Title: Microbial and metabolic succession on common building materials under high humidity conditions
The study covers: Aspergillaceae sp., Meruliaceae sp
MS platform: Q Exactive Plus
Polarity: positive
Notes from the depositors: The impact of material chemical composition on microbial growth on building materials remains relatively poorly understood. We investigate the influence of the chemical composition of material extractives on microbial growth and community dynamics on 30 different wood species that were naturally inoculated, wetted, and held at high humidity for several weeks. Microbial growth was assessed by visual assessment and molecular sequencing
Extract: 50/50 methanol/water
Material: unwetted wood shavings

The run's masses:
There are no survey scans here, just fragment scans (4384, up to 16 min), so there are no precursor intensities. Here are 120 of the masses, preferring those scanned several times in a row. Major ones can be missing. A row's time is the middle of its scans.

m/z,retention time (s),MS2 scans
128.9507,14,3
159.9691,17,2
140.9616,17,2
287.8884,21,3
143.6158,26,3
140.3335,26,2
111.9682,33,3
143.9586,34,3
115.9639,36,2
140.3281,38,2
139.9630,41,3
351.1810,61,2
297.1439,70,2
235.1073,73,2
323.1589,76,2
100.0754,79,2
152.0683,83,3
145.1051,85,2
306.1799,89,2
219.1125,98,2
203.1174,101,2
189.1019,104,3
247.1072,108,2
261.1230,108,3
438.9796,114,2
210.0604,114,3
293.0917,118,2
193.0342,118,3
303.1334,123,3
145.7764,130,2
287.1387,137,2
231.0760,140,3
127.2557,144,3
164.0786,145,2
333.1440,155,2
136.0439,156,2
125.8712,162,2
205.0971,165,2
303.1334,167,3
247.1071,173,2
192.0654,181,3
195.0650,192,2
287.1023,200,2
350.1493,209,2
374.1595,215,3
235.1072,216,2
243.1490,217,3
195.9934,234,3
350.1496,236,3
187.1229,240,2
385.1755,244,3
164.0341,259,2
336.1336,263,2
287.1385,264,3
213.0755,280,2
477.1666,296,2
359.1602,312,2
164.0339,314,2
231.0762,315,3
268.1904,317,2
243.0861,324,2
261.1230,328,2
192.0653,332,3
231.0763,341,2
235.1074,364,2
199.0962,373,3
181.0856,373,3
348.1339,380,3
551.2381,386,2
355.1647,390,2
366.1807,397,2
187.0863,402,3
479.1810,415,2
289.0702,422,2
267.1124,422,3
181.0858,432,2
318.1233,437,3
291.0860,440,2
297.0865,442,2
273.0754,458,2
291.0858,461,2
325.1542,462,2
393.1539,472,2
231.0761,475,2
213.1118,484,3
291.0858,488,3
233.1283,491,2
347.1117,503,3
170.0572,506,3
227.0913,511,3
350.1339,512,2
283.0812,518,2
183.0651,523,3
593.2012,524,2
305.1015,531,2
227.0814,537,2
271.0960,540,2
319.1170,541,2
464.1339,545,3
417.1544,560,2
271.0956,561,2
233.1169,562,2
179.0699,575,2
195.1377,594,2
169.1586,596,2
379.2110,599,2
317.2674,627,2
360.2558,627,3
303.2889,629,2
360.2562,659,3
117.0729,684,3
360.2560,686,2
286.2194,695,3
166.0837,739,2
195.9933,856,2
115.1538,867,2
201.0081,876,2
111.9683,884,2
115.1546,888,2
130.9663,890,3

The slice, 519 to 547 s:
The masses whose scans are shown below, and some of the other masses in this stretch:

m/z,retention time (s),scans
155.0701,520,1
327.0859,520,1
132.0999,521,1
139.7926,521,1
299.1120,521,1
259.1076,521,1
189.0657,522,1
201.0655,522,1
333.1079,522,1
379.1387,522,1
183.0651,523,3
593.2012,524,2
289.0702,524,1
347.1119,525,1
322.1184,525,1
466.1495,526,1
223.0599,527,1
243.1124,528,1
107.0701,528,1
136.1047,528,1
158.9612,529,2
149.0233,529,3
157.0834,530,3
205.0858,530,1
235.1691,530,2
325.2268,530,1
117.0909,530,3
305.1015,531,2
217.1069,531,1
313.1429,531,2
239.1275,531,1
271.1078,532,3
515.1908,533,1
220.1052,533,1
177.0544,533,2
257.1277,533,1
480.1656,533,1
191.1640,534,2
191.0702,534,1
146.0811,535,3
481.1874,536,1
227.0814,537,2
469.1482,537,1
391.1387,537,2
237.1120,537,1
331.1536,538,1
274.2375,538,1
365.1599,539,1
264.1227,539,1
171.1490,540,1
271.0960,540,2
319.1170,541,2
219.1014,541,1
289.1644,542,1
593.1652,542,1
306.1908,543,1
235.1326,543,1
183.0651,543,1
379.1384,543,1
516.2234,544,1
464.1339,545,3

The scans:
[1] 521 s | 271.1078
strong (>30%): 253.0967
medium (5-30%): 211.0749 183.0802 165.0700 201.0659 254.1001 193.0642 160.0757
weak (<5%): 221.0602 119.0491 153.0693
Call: Composition C15H15N2O3+; not identified further. Estimated probability 0.98.
Ranked candidates for C15H14N2O3 [M+H]+:
O=C(NCCc1c[nH]c2ccc(O)cc12)c1ccco1 (in silico) (0.14)
Cn1c2c(c(=O)c3ccccc31)C(=O)N1CCCC21O (0.06)
something else (0.80)
Peaks:
119.0491 = C8H7O+
160.0757 = C10H10NO+
165.0700 = C13H9+
183.0802 = C13H11O+ (C2H4N2O2 lost)
193.0642 = C14H9O+ (CH6N2O2 lost)
201.0659 = C11H9N2O2+ (C4H6O lost)
211.0749 = C14H11O2+ (CH4N2O lost)
253.0967 = C15H13N2O2+ (H2O lost)

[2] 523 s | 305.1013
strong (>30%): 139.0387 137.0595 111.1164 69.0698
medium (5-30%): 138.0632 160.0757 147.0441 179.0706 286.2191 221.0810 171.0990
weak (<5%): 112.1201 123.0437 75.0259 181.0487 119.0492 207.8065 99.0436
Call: Likely formula C16H16O6 ([M+H]+, ion C16H17O6+). Estimated probability 0.99. Likely class: Flavonoids.
Ranked candidates for C16H16O6 [M+H]+:
Symplocosidin, COc1cc(C2Oc3cc(O)cc(O)c3CC2O)ccc1O (0.12)
4'-O-Methylcatechin, COc1ccc(C2Oc3cc(O)cc(O)c3CC2O)cc1O (0.11)
something else (0.77)
Peaks:
69.0698 = C5H9+
123.0437 = C7H7O2+
137.0595 = C8H9O2+
139.0387 = C7H7O3+
147.0441 = C9H7O2+
179.0706 = C10H11O3+
181.0487 = C9H9O4+
221.0810 = C12H13O4+ (C4H4O2 lost)

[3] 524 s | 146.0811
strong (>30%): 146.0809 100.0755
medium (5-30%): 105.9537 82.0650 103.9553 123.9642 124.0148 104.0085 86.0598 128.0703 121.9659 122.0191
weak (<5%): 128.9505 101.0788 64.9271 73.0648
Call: Likely formula C6H11NO3 ([M+H]+, ion C6H12NO3+). Estimated probability 0.98. Likely class: Carboxylic acids and derivatives.
Ranked candidates for C6H11NO3 [M+H]+:
CN1CC(O)CC1C(=O)O (0.06)
O=C(O)C1CCC(O)CN1 (0.06)
O=C(O)C1CC(O)CCN1 (0.03)
something else (0.85)
Peaks:
82.0650 = C5H8N+ (CH2O2 + H2O lost)
86.0598 = C4H8NO+ (C2H4O2 lost)
100.0755 = C5H10NO+ (CH2O2 lost)
128.0703 = C6H10NO2+ (H2O lost)
146.0809 = C6H12NO3+ (precursor)

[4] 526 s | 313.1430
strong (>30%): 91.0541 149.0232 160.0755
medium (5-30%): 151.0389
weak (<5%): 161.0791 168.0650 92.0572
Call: Benzyl butyl phthalate, CCCCOC(=O)c1ccccc1C(=O)OCc1ccccc1 or a close isomer (C19H20O4, [M+H]+). Estimated probability 0.94. Likely class: Benzene and substituted derivatives.
Ranked candidates for C19H20O4 [M+H]+:
Benzyl butyl phthalate, CCCCOC(=O)c1ccccc1C(=O)OCc1ccccc1 (0.46)
something else (0.54)
Peaks:
91.0541 = C7H7+
149.0232 = C8H5O3+
151.0389 = C8H7O3+

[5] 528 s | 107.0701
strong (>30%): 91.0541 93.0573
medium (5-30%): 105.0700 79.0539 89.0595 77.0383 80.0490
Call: Composition C4H11O3+; not identified further. This scan alone may not settle the call. Much of the strong signal is not assigned to this ion.

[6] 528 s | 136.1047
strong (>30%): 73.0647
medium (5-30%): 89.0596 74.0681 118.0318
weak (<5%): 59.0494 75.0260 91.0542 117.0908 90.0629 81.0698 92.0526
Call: [M+H]+ of C6H14O3, probably 2-(2-Ethoxyethoxy)ethanol, CCOCCOCCO. Estimated probability 0.76. Likely class: Organooxygen compounds. The selected precursor is its M+1 isotope peak.

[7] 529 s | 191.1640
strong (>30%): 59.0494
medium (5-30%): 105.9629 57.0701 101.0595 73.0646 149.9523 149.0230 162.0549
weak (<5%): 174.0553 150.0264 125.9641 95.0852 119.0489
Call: Likely formula C10H22O3 ([M+H]+, ion C10H23O3+). Estimated probability 0.92. Likely class: Organooxygen compounds.
Ranked candidates for C10H22O3 [M+H]+:
1-(1-butoxypropan-2-yloxy)propan-2-ol, CCCCOCC(C)OCC(C)O (0.20)
2-(2-butoxypropoxy)propan-1-ol, CCCCOC(C)COC(C)CO (0.04)
something else (0.76)
Peaks:
57.0701 = C4H9+
59.0494 = C3H7O+
73.0646 = C4H9O+
101.0595 = C5H9O2+

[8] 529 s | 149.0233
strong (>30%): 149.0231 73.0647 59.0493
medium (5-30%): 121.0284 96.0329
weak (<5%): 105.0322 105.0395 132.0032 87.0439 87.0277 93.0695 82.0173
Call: Composition C8H5O3+; not identified further. This scan alone may not settle the call. Much of the strong signal is not assigned to this ion.

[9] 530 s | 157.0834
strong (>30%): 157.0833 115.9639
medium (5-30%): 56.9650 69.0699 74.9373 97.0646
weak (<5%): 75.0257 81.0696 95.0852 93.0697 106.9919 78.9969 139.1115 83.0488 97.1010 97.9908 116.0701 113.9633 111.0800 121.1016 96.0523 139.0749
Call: Best ion formula, uncertain: C6H14NaO3+. This scan alone may not settle the call.

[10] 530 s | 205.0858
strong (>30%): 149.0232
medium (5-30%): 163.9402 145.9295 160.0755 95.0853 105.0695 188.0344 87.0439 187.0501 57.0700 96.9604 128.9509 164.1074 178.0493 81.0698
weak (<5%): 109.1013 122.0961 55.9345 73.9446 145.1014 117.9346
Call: Best ion formula, uncertain: C12H13O3+. Estimated probability 0.89.
Peaks:
57.0700 = C4H9+
81.0698 = C6H9+
87.0439 = C4H7O2+
105.0695 = C8H9+
149.0232 = C8H5O3+ (C4H8 lost)

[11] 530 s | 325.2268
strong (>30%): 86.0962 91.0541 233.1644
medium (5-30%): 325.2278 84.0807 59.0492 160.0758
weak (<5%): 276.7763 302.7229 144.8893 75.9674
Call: Composition C21H29N2O+; not identified further. Estimated probability 1.00. Likely class: Carboxylic acids and derivatives.
Peaks:
59.0492 = C3H7O+
84.0807 = C5H10N+
86.0962 = C5H12N+
91.0541 = C7H7+
160.0758 = C10H10NO+
233.1644 = C14H21N2O+ (C7H8 lost)
325.2278 = C21H29N2O+ (precursor)

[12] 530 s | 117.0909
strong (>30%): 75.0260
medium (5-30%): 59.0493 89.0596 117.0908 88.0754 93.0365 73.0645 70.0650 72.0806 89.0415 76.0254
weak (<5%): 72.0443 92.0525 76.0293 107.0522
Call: Composition C6H13O2+; not identified further. This scan alone may not settle the call. Much of the strong signal is not assigned to this ion.

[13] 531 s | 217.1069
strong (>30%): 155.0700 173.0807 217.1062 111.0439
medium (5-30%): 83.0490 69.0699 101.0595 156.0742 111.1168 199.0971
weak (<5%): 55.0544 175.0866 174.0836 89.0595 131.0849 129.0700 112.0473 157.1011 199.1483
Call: Composition C10H17O5+; not identified further. Estimated probability 0.99.
Peaks:
69.0699 = C5H9+
83.0490 = C5H7O+
101.0595 = C5H9O2+
111.0439 = C6H7O2+
111.1168 = C8H15+
155.0700 = C8H11O3+ (C2H6O2 lost)
173.0807 = C8H13O4+ (C2H4O lost)
199.0971 = C10H15O4+ (H2O lost)
217.1062 = C10H17O5+ (precursor)

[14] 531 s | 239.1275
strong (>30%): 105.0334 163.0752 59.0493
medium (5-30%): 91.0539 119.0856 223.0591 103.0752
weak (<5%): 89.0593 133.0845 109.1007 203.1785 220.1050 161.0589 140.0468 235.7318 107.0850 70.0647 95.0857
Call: Likely formula C13H18O4 ([M+H]+, ion C13H19O4+). Estimated probability 0.97.
Ranked candidates for C13H18O4 [M+H]+:
2-[2-(2-methoxyethoxy)ethoxy]-1-phenylethanone, COCCOCCOCC(=O)c1ccccc1 (0.14)
1-(2-hydroxypropoxy)propan-2-yl benzoate, CC(O)COCC(C)OC(=O)c1ccccc1 (0.09)
something else (0.77)
Peaks:
59.0493 = C3H7O+
89.0593 = C4H9O2+
91.0539 = C7H7+
103.0752 = C5H11O2+
105.0334 = C7H5O+
109.1007 = C8H13+
119.0856 = C9H11+
163.0752 = C10H11O2+ (C3H8O2 lost)

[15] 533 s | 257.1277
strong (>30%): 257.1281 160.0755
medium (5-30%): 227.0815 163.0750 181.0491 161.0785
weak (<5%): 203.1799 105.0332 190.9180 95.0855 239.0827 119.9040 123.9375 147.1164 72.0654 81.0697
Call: Composition C15H17N2O2+; not identified further. Estimated probability 0.92.
Peaks:
105.0332 = C7H5O+
160.0755 = C10H10NO+ (C5H7NO lost)
163.0750 = C10H11O2+ (C5H6N2 lost)
227.0815 = C13H11N2O2+ (C2H6 lost)
257.1281 = C15H17N2O2+ (precursor)

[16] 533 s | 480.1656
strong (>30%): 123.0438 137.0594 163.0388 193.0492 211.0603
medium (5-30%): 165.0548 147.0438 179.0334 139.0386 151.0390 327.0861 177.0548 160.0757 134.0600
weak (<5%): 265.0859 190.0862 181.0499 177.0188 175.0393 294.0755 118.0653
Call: Composition C26H26NO8+; not identified further. Estimated probability 0.98.
Peaks:
123.0438 = C7H7O2+
134.0600 = C8H8NO+
137.0594 = C8H9O2+
139.0386 = C7H7O3+
147.0438 = C9H7O2+
151.0390 = C8H7O3+
160.0757 = C10H10NO+
163.0388 = C9H7O3+
165.0548 = C9H9O3+
177.0548 = C10H9O3+
179.0334 = C9H7O4+
190.0862 = C11H12NO2+
193.0492 = C10H9O4+
211.0603 = C10H11O5+
265.0859 = C17H13O3+
327.0861 = C18H15O6+

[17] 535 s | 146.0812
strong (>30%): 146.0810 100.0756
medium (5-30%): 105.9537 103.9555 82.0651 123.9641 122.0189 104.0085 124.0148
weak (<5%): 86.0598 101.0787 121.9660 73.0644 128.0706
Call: Likely formula C6H11NO3 ([M+H]+, ion C6H12NO3+). Estimated probability 0.98. Likely class: Carboxylic acids and derivatives.
Ranked candidates for C6H11NO3 [M+H]+:
CN1CC(O)CC1C(=O)O (0.06)
O=C(O)C1CCC(O)CN1 (0.06)
O=C(O)C1CC(O)CCN1 (0.03)
something else (0.85)
Peaks:
73.0644 = C4H9O+ (C2H3NO2 lost)
82.0651 = C5H8N+ (CH2O2 + H2O lost)
86.0598 = C4H8NO+ (C2H4O2 lost)
100.0756 = C5H10NO+ (CH2O2 lost)
146.0810 = C6H12NO3+ (precursor)

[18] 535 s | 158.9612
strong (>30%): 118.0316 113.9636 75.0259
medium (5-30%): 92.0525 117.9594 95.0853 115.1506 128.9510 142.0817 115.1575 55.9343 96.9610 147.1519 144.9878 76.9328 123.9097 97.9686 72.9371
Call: Reads as inorganic or metal-containing ion. This scan alone may not settle the call. Estimated probability 0.78.

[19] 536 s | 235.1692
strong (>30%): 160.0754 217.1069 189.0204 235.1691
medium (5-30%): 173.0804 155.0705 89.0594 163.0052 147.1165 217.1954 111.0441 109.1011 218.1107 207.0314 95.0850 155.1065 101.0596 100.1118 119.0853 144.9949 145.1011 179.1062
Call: Best ion formula, uncertain: C15H23O2+. Much of the strong signal is not assigned to this ion.

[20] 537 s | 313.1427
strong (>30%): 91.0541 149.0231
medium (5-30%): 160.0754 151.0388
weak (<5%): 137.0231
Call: Benzyl butyl phthalate, CCCCOC(=O)c1ccccc1C(=O)OCc1ccccc1 or a close isomer (C19H20O4, [M+H]+). Estimated probability 0.95. Likely class: Benzene and substituted derivatives.
Ranked candidates for C19H20O4 [M+H]+:
Benzyl butyl phthalate, CCCCOC(=O)c1ccccc1C(=O)OCc1ccccc1 (0.47)
something else (0.53)
Peaks:
91.0541 = C7H7+
149.0231 = C8H5O3+
151.0388 = C8H7O3+

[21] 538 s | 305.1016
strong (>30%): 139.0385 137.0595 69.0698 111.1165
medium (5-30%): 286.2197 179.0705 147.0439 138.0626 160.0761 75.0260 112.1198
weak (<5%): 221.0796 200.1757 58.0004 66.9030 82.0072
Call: Likely formula C16H16O6 ([M+H]+, ion C16H17O6+). Estimated probability 1.00. Likely class: Flavonoids.
Ranked candidates for C16H16O6 [M+H]+:
Symplocosidin, COc1cc(C2Oc3cc(O)cc(O)c3CC2O)ccc1O (0.12)
4'-O-Methylcatechin, COc1ccc(C2Oc3cc(O)cc(O)c3CC2O)cc1O (0.11)
something else (0.77)
Peaks:
69.0698 = C5H9+
137.0595 = C8H9O2+
139.0385 = C7H7O3+
147.0439 = C9H7O2+
179.0705 = C10H11O3+
221.0796 = C12H13O4+ (C4H4O2 lost)

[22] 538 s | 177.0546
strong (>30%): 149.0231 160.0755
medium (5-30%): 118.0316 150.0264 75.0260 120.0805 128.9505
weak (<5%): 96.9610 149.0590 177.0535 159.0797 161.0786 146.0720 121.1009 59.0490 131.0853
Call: [M+H-H2O]+ of C10H10O4; probably Monoethyl phthalate, CCOC(=O)c1ccccc1C(=O)O or a near isomer. Estimated probability 0.87.
Ranked candidates for C10H10O4 [M+H-H2O]+:
Monoethyl phthalate, CCOC(=O)c1ccccc1C(=O)O (0.20)
something else (0.80)
Peaks:
149.0231 = C8H5O3+ (C2H4 lost)
149.0590 = C9H9O2+ (CO lost)
177.0535 = C10H9O3+ (precursor)

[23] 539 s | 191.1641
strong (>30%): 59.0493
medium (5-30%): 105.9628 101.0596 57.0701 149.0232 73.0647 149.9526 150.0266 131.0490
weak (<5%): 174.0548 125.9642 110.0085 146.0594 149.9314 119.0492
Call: Likely formula C10H22O3 ([M+H]+, ion C10H23O3+). Estimated probability 0.92. Likely class: Organooxygen compounds.
Ranked candidates for C10H22O3 [M+H]+:
1-(1-butoxypropan-2-yloxy)propan-2-ol, CCCCOCC(C)OCC(C)O (0.20)
2-(2-butoxypropoxy)propan-1-ol, CCCCOC(C)COC(C)CO (0.04)
something else (0.76)
Peaks:
57.0701 = C4H9+
59.0493 = C3H7O+
73.0647 = C4H9O+
101.0596 = C5H9O2+

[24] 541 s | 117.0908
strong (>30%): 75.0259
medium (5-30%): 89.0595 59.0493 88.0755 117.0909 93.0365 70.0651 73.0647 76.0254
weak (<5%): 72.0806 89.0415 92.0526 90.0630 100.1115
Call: Composition C6H13O2+; not identified further. This ion alone may not settle the call. Much of the strong signal is not assigned to this ion.

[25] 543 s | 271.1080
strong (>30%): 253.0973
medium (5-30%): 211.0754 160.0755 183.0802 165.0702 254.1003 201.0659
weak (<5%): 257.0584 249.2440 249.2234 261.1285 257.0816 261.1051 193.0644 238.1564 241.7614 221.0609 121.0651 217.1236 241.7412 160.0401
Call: Composition C15H15N2O3+; not identified further. Estimated probability 0.98.
Ranked candidates for C15H14N2O3 [M+H]+:
O=C(NCCc1c[nH]c2ccc(O)cc12)c1ccco1 (in silico) (0.14)
Cn1c2c(c(=O)c3ccccc31)C(=O)N1CCCC21O (0.06)
something else (0.80)
Peaks:
160.0755 = C10H10NO+
165.0702 = C13H9+
183.0802 = C13H11O+ (C2H4N2O2 lost)
201.0659 = C11H9N2O2+ (C4H6O lost)
211.0754 = C14H11O2+ (CH4N2O lost)
253.0973 = C15H13N2O2+ (H2O lost)

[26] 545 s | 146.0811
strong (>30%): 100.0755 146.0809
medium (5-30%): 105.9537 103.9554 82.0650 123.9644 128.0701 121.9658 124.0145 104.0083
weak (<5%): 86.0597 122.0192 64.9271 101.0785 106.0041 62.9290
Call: Likely formula C6H11NO3 ([M+H]+, ion C6H12NO3+). Estimated probability 0.98. Likely class: Carboxylic acids and derivatives.
Ranked candidates for C6H11NO3 [M+H]+:
CN1CC(O)CC1C(=O)O (0.06)
O=C(O)C1CCC(O)CN1 (0.06)
O=C(O)C1CC(O)CCN1 (0.03)
something else (0.85)
Peaks:
82.0650 = C5H8N+ (CH2O2 + H2O lost)
86.0597 = C4H8NO+ (C2H4O2 lost)
100.0755 = C5H10NO+ (CH2O2 lost)
128.0701 = C6H10NO2+ (H2O lost)
146.0809 = C6H12NO3+ (precursor)

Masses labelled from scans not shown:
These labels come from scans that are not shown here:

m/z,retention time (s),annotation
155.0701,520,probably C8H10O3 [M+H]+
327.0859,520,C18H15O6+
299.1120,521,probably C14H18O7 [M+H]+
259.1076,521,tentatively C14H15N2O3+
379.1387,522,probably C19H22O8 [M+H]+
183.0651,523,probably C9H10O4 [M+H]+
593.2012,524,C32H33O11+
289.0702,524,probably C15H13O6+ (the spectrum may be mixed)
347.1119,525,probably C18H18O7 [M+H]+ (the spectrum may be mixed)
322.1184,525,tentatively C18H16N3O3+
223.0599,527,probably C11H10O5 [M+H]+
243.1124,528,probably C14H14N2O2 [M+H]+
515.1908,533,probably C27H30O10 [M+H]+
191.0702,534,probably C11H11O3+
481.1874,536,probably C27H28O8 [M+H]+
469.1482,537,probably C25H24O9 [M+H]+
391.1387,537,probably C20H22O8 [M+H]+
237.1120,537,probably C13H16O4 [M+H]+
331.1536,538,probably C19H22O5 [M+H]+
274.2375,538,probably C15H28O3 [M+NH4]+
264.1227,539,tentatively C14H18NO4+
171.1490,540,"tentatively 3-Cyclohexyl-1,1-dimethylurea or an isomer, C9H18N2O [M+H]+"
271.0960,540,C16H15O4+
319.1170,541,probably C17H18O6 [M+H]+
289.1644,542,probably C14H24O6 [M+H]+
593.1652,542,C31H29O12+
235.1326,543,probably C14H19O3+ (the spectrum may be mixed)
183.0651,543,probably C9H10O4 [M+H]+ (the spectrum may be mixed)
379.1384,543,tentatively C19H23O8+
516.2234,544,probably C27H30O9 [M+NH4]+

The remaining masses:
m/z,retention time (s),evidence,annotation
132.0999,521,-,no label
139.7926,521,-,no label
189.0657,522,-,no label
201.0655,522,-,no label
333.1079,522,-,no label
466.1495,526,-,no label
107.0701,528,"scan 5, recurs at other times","probably C4H11O3+ (the spectrum may be mixed) (perhaps background, or a peak's tail)"
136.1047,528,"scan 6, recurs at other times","perhaps an isotope peak of C6H15O3+ (perhaps background, or a peak's tail)"
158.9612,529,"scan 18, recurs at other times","probably an inorganic or metal-containing ion (perhaps background, or a peak's tail)"
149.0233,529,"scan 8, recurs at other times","probably C8H5O3+ (the spectrum may be mixed) (perhaps background, or a peak's tail)"
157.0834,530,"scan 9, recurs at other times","tentatively C6H14NaO3+ (perhaps background, or a peak's tail)"
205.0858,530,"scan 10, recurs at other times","tentatively C12H13O3+ (perhaps background, or a peak's tail)"
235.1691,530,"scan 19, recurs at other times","tentatively C15H23O2+ (the spectrum may be mixed) (perhaps background, or a peak's tail)"
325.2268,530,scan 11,C21H29N2O+
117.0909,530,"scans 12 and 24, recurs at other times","probably C6H13O2+ (the spectrum may be mixed) (perhaps background, or a peak's tail)"
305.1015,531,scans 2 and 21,probably C16H16O6 [M+H]+
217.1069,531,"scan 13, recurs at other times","C10H17O5+ (perhaps background, or a peak's tail)"
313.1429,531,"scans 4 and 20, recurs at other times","Benzyl butyl phthalate or an isomer, C19H20O4 [M+H]+, usually a lab contaminant (perhaps background, or a peak's tail)"
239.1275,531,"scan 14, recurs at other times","probably C13H18O4 [M+H]+ (perhaps background, or a peak's tail)"
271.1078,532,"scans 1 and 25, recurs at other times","C15H15N2O3+ (perhaps background, or a peak's tail)"
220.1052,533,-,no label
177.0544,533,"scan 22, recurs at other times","likely Monoethyl phthalate or an isomer, C10H10O4 [M+H-H2O]+, usually a lab contaminant (perhaps background, or a peak's tail)"
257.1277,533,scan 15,C15H17N2O2+
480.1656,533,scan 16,C26H26NO8+
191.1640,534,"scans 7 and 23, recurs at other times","probably C10H22O3 [M+H]+ (perhaps background, or a peak's tail)"
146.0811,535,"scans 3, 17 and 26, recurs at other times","probably C6H11NO3 [M+H]+ (perhaps background, or a peak's tail)"
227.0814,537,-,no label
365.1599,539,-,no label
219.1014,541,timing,probably [M+H-H2O]+ of the molecule that gives 237.1120 (C13H16O4)
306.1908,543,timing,probably [M+NH4]+ of the molecule that gives 289.1644 (C14H24O6)
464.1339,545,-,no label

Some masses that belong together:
- At 537 s, 2 masses probably come from one molecule, C13H16O4: 237.1120 [M+H]+ and 219.1014 [M+H-H2O]+.
- At 542 s, 2 masses probably come from one molecule, C14H24O6: 289.1644 [M+H]+ and 306.1908 [M+NH4]+.